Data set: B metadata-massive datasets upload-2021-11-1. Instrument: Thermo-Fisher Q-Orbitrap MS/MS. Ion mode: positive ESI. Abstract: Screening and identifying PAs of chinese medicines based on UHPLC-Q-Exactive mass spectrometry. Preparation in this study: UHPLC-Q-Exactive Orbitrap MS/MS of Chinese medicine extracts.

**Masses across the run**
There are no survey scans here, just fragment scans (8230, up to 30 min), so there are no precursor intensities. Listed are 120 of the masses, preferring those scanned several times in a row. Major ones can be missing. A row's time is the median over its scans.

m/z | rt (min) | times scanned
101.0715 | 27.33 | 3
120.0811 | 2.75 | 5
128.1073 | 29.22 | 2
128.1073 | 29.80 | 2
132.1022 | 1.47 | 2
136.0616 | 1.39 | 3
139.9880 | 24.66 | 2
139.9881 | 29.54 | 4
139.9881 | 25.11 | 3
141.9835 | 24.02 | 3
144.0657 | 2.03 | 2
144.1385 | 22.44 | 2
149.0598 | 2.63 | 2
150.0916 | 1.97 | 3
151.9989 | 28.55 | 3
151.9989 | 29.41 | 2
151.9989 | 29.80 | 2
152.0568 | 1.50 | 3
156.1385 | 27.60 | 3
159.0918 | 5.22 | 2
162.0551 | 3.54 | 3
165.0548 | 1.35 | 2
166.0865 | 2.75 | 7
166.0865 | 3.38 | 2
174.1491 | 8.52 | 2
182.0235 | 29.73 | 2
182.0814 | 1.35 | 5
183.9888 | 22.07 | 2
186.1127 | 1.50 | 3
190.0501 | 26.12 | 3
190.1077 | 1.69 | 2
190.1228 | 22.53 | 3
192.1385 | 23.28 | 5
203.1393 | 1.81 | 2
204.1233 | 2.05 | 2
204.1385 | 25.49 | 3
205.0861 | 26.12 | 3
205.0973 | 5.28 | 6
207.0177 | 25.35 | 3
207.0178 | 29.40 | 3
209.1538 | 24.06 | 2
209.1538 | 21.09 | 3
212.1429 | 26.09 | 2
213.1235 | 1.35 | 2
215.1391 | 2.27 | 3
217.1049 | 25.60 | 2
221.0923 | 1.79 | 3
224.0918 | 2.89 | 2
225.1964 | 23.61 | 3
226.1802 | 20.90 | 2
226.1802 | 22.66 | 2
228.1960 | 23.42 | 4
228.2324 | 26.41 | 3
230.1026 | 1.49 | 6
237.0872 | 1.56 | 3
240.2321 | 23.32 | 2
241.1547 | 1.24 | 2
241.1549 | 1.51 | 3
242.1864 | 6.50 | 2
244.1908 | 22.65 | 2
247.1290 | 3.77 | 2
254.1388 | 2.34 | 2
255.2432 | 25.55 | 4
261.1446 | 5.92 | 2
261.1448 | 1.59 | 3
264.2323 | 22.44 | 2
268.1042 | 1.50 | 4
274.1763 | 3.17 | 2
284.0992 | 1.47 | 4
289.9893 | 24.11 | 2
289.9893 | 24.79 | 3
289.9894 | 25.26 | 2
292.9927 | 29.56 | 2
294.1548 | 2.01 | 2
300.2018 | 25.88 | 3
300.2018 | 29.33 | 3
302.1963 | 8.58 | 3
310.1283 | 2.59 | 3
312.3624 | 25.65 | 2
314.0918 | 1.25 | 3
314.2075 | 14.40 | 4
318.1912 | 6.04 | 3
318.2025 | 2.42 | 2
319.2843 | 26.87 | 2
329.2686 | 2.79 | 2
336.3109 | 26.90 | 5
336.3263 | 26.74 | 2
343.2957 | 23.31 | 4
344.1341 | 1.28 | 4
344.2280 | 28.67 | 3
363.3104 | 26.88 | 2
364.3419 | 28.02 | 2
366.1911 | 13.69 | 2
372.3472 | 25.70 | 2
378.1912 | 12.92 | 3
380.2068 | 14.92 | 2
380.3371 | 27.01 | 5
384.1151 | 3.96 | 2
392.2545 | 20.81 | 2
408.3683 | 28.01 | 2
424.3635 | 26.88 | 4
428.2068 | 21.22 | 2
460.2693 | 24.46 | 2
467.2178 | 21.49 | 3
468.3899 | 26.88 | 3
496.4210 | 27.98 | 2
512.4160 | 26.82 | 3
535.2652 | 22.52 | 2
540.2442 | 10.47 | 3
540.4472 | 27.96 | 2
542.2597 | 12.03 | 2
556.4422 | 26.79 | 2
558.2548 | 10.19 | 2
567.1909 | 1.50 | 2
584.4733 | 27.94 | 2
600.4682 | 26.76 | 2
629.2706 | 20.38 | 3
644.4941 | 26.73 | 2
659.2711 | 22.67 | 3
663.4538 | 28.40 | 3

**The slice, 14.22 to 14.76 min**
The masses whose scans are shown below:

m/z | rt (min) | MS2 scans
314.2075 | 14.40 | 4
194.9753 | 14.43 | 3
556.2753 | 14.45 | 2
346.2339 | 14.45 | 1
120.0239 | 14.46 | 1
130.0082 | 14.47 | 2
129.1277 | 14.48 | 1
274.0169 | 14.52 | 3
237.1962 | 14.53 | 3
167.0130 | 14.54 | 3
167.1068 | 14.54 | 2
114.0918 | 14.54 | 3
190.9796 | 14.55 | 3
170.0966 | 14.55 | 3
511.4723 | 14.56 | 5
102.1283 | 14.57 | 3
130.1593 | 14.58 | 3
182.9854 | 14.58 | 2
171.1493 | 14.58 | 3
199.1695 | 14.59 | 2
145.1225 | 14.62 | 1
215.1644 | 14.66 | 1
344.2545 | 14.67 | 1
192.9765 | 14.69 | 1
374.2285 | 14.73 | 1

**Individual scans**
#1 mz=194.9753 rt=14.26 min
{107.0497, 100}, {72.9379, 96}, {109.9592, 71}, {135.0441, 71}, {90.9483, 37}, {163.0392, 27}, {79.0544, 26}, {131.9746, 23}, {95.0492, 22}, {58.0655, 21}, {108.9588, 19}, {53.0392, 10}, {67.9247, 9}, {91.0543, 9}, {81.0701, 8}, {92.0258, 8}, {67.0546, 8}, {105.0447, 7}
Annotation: Unassigned.

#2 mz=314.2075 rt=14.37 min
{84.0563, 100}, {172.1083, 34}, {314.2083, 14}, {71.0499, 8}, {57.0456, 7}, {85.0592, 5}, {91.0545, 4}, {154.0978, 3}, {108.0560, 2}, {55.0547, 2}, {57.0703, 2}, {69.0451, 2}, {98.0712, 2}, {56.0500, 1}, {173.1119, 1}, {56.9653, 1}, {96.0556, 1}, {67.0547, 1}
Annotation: Likely formula C15H27N3O4 ([M+H]+, ion C15H28N3O4+). Confidence 0.71.
Ranked candidates for C15H27N3O4 [M+H]+: CC(C)=CCCC(C(=O)O)C1CN(CC(O)CCO)C(=N)N1 0.45 | CC(C)CC1CC(C(=O)O)C2CN(CC(O)CCO)C(=N)N12 (in silico) 0.03 | something else 0.52
Fragment ions: 57.0456: C2H5N2+ | 71.0499: C4H7O+ | 84.0563: C3H6N3+ | 172.1083: C7H14N3O2+ | 314.2083: C15H28N3O4+ precursor

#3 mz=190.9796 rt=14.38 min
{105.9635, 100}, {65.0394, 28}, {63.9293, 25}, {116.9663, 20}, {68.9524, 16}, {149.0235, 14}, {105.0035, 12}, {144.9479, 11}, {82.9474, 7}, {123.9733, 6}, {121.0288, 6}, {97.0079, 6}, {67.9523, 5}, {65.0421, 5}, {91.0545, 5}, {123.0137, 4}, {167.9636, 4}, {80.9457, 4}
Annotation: Probably not a sample metabolite as such: calcium adduct ion, CaC3H7N2O3S+. Confidence 0.53.

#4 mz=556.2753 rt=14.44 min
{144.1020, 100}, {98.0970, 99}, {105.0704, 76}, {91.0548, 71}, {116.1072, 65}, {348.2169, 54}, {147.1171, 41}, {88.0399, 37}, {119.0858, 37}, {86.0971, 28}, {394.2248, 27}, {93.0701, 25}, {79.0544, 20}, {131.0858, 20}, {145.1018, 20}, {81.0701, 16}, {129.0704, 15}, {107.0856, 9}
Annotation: Likely formula C27H41NO11 ([M+H]+, ion C27H42NO11+). Confidence 0.92. Likely class: Prenol lipids.
Fragment ions: 79.0544: C6H7+ | 81.0701: C6H9+ | 86.0971: C5H12N+ | 88.0399: C3H6NO2+ | 91.0548: C7H7+ | 93.0701: C7H9+ | 98.0970: C6H12N+ | 105.0704: C8H9+ | 107.0856: C8H11+ | 116.1072: C6H14NO+ | 119.0858: C9H11+ | 129.0704: C10H9+ | 131.0858: C10H11+ | 144.1020: C7H14NO2+ | 145.1018: C11H13+ | 147.1171: C11H15+ | 348.2169: C20H30NO4+

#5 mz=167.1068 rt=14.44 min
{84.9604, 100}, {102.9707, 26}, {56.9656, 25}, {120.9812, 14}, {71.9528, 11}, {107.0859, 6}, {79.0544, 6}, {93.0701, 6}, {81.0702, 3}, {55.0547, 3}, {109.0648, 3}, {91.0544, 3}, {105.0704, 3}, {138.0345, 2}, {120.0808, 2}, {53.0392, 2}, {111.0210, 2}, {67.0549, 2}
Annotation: Tentative composition C10H15O2+. The call may need more than this one scan. Some main peaks are unassigned, so the spectrum may be mixed.

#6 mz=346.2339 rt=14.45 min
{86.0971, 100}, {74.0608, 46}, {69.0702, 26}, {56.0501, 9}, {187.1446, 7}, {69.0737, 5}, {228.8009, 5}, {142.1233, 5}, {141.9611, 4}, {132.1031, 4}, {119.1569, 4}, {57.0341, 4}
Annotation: [M+H]+ of C16H31N3O5; a weak lead is Thr-Leu-Ile, CCC(C)C(NC(=O)C(CC(C)C)NC(=O)C(N)C(C)O)C(=O)O or something close to it. Confidence 0.51.
Fragment ions: 56.0501: C3H6N+ | 69.0702: C5H9+ | 74.0608: C3H8NO+ | 86.0971: C5H12N+ | 132.1031: C6H14NO2+ | 142.1233: C8H16NO+ | 187.1446: C9H19N2O2+

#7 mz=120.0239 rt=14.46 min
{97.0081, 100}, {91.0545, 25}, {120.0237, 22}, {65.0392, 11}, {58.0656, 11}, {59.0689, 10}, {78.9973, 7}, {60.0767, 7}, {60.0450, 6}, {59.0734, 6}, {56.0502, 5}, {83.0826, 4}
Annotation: Low-mass fragments fit 60.0450 C2H6NO+.

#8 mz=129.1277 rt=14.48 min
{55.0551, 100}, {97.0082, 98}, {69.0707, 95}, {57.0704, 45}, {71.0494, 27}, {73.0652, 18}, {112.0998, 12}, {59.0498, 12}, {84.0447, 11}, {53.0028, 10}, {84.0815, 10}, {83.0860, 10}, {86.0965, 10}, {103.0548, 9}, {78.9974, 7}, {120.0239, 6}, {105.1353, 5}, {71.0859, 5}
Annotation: Mass differences fit C2H6O to 83.0860, C4H8 to 73.0652. Low-mass fragments fit 86.0965 C5H12N+, 83.0860 C6H11+, 73.0652 C4H9O+, 71.0494 C4H7O+, 57.0704 C4H9+.

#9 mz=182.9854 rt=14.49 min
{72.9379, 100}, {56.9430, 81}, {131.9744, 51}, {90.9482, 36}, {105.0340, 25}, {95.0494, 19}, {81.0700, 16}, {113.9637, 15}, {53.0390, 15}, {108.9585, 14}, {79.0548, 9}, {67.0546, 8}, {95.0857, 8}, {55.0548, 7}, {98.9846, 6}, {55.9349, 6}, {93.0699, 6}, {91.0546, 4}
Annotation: Reads as inorganic or metal-containing ion. Confidence 0.80.

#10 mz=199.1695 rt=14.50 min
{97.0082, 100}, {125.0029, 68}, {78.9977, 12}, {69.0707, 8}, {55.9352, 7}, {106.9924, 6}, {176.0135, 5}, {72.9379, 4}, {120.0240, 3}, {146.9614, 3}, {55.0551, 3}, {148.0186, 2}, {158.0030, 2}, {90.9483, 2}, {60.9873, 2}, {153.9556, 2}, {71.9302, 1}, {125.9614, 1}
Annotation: Ion formula C12H23O2+; adduct and structure open. Another ion of the same compound would help confirm this. Some main peaks are unassigned, so the spectrum may be mixed.

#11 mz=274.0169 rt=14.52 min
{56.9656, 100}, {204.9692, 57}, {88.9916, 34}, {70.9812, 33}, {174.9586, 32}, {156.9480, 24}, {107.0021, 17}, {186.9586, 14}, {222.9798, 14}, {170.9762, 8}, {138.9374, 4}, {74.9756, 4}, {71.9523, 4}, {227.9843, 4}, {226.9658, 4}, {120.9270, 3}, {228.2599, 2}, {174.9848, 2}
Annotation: Reads as inorganic or metal-containing ion. Confidence 0.80.

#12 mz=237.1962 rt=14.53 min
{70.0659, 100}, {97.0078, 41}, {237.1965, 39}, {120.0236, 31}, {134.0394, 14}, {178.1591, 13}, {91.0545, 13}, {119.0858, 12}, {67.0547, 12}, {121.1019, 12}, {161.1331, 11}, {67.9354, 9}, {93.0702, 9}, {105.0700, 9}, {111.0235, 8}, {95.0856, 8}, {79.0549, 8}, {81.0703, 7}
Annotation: Tentative composition C14H25N2O+. Confidence 0.54.
Fragment ions: 67.0547: C5H7+ | 70.0659: C4H8N+ | 79.0549: C6H7+ | 81.0703: C6H9+ | 91.0545: C7H7+ | 93.0702: C7H9+ | 95.0856: C7H11+ | 105.0700: C8H9+ | 119.0858: C9H11+ | 121.1019: C9H13+ | 161.1331: C12H17+ (loss of C2H8N2O) | 178.1591: C12H20N+ (loss of C2H5NO) | 237.1965: C14H25N2O+ precursor

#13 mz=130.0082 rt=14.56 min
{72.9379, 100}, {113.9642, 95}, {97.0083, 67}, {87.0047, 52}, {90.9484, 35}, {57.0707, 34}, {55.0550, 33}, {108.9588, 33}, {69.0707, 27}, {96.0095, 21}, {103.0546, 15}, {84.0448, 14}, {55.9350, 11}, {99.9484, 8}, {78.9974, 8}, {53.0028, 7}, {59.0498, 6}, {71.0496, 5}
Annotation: No annotation.

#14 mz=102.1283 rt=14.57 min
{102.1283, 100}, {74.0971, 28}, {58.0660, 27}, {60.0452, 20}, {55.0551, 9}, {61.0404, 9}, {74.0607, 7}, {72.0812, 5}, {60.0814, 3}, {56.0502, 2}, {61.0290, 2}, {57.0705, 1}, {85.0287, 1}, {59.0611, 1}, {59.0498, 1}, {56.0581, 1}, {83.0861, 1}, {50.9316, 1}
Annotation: Mass differences fit C2H4 to 74.0971, C3H6 to 60.0814. Low-mass fragments fit 72.0812 C4H10N+, 60.0814 C3H10N+.

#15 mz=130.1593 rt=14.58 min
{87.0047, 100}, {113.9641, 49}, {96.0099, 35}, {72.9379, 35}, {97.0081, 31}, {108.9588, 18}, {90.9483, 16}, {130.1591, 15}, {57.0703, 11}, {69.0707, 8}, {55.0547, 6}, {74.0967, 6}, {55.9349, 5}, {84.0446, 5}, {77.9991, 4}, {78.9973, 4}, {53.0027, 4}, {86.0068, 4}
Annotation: Tentative composition C8H20N+. The call may need more than this one scan. Some main peaks are unassigned, so the spectrum may be mixed.

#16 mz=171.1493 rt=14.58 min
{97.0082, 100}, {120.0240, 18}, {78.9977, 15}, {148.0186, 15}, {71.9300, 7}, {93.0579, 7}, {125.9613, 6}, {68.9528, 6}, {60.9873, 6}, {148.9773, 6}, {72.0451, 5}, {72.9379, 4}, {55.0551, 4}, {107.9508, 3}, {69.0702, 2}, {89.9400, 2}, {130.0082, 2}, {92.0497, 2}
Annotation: Tentative composition C9H19N2O+. The call may need more than this one scan. Some main peaks are unassigned, so the spectrum may be mixed.

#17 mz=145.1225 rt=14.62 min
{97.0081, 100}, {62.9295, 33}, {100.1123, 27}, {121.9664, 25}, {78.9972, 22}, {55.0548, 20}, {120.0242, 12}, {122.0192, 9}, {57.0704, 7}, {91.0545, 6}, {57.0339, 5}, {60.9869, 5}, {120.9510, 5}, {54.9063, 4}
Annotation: Likely formula C8H16O2 ([M+H]+, ion C8H17O2+). Some main peaks are unassigned, so the spectrum may be mixed.

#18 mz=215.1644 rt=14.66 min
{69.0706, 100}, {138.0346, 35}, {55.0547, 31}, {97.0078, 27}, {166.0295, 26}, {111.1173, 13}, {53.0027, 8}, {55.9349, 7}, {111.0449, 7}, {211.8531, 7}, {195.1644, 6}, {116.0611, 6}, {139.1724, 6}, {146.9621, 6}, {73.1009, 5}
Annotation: Ion formula C12H23O3+; adduct and structure open. Confidence 0.98.
Fragment ions: 53.0027: C3HO+ | 55.0547: C4H7+ | 69.0706: C5H9+ | 73.1009: C5H13+ | 111.0449: C6H7O2+ | 111.1173: C8H15+

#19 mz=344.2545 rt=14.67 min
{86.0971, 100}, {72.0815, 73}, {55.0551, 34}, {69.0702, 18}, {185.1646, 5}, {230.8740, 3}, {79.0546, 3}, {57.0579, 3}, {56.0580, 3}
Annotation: [M+H]+ of C17H33N3O4; a weak lead is Val-Leu-Ile, CCC(C)C(NC(=O)C(CC(C)C)NC(=O)C(N)C(C)C)C(=O)O or something close to it. Confidence 0.51. Likely class: Polypeptides.
Fragment ions: 55.0551: C4H7+ | 69.0702: C5H9+ | 72.0815: C4H10N+ | 86.0971: C5H12N+ | 185.1646: C10H21N2O+

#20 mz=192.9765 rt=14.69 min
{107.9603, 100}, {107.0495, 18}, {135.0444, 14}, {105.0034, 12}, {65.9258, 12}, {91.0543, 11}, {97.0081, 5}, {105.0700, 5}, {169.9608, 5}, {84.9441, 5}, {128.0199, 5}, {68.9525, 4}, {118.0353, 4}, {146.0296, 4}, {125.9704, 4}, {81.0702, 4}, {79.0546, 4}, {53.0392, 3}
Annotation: No annotation.

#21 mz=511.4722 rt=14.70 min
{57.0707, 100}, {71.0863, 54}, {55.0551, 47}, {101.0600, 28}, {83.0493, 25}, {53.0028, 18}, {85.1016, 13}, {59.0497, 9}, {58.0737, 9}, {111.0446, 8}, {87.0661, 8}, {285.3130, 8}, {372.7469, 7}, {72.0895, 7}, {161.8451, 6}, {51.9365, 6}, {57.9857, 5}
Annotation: Tentative composition C32H63O4+. Confidence 0.75. Likely class: Fatty Acyls.
Fragment ions: 53.0028: C3HO+ | 55.0551: C4H7+ | 57.0707: C4H9+ | 59.0497: C3H7O+ | 71.0863: C5H11+ | 83.0493: C5H7O+ | 85.1016: C6H13+ | 101.0600: C5H9O2+ | 111.0446: C6H7O2+

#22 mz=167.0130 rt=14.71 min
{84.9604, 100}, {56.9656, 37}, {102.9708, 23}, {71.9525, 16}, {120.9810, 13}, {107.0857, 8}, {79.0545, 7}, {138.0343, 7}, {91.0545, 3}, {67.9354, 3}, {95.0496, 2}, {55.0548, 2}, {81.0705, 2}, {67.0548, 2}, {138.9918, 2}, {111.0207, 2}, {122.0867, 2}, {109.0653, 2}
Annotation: Probably not a sample metabolite as such: calcium adduct ion, CaC5H7N2O2+. Confidence 0.75.

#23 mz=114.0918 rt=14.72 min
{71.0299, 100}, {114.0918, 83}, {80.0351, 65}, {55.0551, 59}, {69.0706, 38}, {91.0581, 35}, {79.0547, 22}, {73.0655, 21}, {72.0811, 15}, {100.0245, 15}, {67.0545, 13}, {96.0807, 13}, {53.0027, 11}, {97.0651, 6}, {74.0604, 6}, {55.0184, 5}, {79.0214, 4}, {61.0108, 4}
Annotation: Ion formula C6H12NO+; adduct and structure open.

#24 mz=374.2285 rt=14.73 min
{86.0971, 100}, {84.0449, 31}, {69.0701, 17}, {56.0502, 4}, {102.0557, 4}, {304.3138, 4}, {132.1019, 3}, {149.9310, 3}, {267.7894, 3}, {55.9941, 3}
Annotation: [M+H]+ of C17H31N3O6; a weak lead is Leu-Glu-Ile, CCC(C)C(NC(=O)C(CCC(=O)O)NC(=O)C(N)CC(C)C)C(=O)O or something close to it. Confidence 0.50.
Fragment ions: 56.0502: C3H6N+ | 69.0701: C5H9+ | 84.0449: C4H6NO+ | 86.0971: C5H12N+

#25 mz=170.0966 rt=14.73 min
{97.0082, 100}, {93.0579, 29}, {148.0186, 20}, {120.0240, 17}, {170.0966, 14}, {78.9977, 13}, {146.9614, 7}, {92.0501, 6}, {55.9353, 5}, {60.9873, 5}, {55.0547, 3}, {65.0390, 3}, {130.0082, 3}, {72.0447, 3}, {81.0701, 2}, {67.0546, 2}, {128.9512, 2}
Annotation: Ion formula C12H12N+; adduct and structure open.

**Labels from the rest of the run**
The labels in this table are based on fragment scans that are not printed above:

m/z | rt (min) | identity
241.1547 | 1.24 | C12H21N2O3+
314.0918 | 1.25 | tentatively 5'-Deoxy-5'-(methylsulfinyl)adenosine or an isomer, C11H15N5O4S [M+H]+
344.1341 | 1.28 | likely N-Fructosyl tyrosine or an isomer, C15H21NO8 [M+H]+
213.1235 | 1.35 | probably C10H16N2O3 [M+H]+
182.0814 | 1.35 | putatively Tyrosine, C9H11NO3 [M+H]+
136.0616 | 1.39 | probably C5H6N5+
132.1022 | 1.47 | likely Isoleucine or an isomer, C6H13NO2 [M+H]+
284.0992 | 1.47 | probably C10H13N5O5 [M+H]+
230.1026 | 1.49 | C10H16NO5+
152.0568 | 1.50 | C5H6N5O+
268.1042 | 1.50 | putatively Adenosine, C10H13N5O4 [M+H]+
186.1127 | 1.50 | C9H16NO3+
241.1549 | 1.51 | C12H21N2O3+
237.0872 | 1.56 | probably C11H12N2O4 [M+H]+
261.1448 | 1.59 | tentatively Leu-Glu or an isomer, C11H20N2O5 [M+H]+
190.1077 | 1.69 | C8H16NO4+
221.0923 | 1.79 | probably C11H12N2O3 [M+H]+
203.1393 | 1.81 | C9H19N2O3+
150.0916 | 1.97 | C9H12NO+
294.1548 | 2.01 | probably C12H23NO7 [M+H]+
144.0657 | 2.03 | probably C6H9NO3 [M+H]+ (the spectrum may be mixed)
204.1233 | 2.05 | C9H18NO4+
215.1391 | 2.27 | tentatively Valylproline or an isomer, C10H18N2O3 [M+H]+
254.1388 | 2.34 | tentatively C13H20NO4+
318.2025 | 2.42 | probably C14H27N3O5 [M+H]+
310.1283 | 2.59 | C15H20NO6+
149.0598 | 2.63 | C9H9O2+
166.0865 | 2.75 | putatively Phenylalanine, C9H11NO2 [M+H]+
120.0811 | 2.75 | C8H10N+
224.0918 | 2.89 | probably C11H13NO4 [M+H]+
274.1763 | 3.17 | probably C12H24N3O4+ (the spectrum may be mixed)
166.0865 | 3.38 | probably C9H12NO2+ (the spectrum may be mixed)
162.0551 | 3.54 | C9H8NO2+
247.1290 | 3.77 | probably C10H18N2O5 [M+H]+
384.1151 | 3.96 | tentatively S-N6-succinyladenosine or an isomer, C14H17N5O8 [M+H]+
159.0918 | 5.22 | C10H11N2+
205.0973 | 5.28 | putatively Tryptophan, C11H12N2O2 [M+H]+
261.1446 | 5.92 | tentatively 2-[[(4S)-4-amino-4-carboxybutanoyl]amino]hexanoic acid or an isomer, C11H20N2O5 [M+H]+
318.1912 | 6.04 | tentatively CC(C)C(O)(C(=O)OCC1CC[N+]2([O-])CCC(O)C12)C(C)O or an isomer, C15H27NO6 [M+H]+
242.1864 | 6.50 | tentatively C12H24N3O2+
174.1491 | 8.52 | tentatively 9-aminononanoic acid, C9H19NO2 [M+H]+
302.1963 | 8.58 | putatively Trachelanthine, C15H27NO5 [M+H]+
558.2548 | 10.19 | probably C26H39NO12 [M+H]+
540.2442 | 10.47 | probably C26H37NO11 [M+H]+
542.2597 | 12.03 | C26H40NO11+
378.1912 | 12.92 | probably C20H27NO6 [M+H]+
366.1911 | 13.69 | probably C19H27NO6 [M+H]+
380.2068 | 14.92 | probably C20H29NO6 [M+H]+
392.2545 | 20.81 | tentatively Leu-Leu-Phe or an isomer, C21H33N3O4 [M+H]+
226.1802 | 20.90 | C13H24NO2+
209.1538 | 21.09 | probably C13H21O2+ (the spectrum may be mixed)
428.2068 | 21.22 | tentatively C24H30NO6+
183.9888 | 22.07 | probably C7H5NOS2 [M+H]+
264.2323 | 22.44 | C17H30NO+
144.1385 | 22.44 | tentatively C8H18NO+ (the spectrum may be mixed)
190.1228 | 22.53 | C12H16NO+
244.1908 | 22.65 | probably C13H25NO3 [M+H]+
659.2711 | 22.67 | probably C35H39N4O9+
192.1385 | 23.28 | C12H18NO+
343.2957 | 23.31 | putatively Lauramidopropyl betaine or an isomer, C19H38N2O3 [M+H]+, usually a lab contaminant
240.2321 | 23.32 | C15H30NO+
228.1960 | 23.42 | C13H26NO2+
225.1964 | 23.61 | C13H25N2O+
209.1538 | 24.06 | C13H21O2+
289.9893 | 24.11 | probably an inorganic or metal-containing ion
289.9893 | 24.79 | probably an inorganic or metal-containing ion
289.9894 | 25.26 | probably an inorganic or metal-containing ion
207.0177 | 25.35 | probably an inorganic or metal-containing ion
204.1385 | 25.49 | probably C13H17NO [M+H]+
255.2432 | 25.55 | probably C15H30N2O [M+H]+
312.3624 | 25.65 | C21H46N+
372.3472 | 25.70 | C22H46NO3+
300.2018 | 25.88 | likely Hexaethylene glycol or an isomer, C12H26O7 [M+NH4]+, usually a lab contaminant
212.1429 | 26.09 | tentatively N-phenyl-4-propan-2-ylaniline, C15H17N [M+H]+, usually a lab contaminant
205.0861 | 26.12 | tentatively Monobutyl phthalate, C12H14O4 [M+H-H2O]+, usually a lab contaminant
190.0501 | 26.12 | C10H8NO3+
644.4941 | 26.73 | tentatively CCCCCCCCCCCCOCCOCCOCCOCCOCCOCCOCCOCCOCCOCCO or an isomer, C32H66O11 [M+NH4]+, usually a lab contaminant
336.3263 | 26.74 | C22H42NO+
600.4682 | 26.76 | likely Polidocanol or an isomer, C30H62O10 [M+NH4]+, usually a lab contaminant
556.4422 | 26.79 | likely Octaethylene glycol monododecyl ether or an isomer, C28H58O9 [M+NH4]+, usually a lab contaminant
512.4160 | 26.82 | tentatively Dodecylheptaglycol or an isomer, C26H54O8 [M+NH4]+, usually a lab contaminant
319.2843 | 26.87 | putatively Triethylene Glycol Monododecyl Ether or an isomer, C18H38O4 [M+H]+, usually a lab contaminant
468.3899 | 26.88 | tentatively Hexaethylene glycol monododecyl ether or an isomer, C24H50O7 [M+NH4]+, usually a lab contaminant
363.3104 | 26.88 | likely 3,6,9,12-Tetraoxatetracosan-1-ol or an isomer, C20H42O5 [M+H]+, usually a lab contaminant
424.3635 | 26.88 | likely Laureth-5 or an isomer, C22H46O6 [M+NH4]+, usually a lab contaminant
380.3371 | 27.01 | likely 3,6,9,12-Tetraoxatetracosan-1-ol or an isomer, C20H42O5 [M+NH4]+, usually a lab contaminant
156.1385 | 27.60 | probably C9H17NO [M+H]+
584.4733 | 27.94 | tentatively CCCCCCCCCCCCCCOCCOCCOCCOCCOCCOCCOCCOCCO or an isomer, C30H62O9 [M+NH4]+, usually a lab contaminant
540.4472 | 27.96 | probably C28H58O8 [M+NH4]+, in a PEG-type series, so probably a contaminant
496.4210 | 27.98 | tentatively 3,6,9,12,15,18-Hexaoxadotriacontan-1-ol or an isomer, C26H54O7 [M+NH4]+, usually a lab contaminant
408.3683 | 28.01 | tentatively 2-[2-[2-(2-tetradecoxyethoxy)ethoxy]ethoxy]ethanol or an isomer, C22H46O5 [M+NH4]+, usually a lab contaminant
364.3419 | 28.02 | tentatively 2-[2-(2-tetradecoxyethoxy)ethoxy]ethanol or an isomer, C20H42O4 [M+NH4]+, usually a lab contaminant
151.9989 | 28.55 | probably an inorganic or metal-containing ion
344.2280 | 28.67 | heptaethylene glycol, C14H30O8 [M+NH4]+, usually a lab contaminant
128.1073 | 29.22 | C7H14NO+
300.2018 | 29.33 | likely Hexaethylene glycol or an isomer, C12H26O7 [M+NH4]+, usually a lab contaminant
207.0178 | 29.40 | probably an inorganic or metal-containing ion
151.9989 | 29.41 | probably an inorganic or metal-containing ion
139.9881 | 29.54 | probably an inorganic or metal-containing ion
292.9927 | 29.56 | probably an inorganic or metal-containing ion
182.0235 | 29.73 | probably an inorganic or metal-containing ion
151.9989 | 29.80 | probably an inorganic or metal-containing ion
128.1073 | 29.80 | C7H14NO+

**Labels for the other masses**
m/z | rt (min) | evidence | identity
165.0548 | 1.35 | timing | probably [M+H-NH3]+ of the molecule that gives 182.0814 (putatively Tyrosine)
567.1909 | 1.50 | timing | probably [2M+H]+ of the molecule that gives 284.0992 (C10H13N5O5)
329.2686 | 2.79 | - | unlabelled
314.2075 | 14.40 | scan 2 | probably C15H27N3O4 [M+H]+
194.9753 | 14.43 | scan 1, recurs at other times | unlabelled (perhaps background, or a peak's tail)
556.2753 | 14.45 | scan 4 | probably C27H41NO11 [M+H]+
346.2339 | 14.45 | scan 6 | tentatively Thr-Leu-Ile or an isomer, C16H31N3O5 [M+H]+
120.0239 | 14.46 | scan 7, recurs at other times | unlabelled (perhaps background, or a peak's tail)
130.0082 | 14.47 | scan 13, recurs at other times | unlabelled (perhaps background, or a peak's tail)
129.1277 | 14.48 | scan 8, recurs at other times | unlabelled (perhaps background, or a peak's tail)
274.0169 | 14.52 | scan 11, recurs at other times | probably an inorganic or metal-containing ion (perhaps background, or a peak's tail)
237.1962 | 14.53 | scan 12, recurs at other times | tentatively C14H25N2O+ (perhaps background, or a peak's tail)
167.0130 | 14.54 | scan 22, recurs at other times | probably a calcium adduct ion (perhaps background, or a peak's tail)
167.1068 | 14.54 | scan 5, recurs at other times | tentatively C10H15O2+ (the spectrum may be mixed) (perhaps background, or a peak's tail)
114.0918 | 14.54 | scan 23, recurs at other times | probably C6H12NO+ (perhaps background, or a peak's tail)
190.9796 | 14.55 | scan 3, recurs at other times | probably a calcium adduct ion (perhaps background, or a peak's tail)
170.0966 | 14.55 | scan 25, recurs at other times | probably C12H12N+ (perhaps background, or a peak's tail)
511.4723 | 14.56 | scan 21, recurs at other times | tentatively C32H63O4+ (perhaps background, or a peak's tail)
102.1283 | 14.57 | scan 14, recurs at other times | unlabelled (perhaps background, or a peak's tail)
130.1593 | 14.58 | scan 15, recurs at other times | tentatively C8H20N+ (the spectrum may be mixed) (perhaps background, or a peak's tail)
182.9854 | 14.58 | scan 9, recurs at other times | probably an inorganic or metal-containing ion (perhaps background, or a peak's tail)
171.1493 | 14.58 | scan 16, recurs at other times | tentatively C9H19N2O+ (the spectrum may be mixed) (perhaps background, or a peak's tail)
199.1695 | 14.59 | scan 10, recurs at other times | probably C12H23O2+ (the spectrum may be mixed) (perhaps background, or a peak's tail)
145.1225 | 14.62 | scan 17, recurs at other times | probably C8H16O2 [M+H]+ (the spectrum may be mixed) (perhaps background, or a peak's tail)
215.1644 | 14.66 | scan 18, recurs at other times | C12H23O3+ (perhaps background, or a peak's tail)
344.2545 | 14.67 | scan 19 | tentatively Val-Leu-Ile or an isomer, C17H33N3O4 [M+H]+
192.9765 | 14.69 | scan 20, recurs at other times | unlabelled (perhaps background, or a peak's tail)
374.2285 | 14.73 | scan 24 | tentatively Leu-Glu-Ile or an isomer, C17H31N3O6 [M+H]+
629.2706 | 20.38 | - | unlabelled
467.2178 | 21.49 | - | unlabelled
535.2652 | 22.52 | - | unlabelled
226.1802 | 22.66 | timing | probably [M+H-H2O]+ of the molecule that gives 244.1908 (C13H25NO3)
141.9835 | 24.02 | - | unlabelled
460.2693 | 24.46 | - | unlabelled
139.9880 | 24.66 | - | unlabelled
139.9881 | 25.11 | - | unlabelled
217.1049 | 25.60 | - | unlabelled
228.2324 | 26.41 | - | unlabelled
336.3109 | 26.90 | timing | probably [M+NH4]+ of the molecule that gives 319.2843 (putatively Triethylene Glycol Monododecyl Ether or an isomer), usually a lab contaminant
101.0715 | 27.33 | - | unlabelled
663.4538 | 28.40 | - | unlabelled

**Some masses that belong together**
- At 1.35 min, 2 masses probably come from one molecule, putatively Tyrosine (C9H11NO3): 182.0814 [M+H]+ and 165.0548 [M+H-NH3]+.
- At 1.47 min, 2 masses probably come from one molecule, C10H13N5O5: 284.0992 [M+H]+ and 567.1909 [2M+H]+.
- At 22.65 min, 2 masses probably come from one molecule, C13H25NO3: 244.1908 [M+H]+ and 226.1802 [M+H-H2O]+.
- At 26.87 min, 2 masses probably come from one molecule, putatively Triethylene Glycol Monododecyl Ether or an isomer (C18H38O4), usually a lab contaminant: 319.2843 [M+H]+ and 336.3109 [M+NH4]+.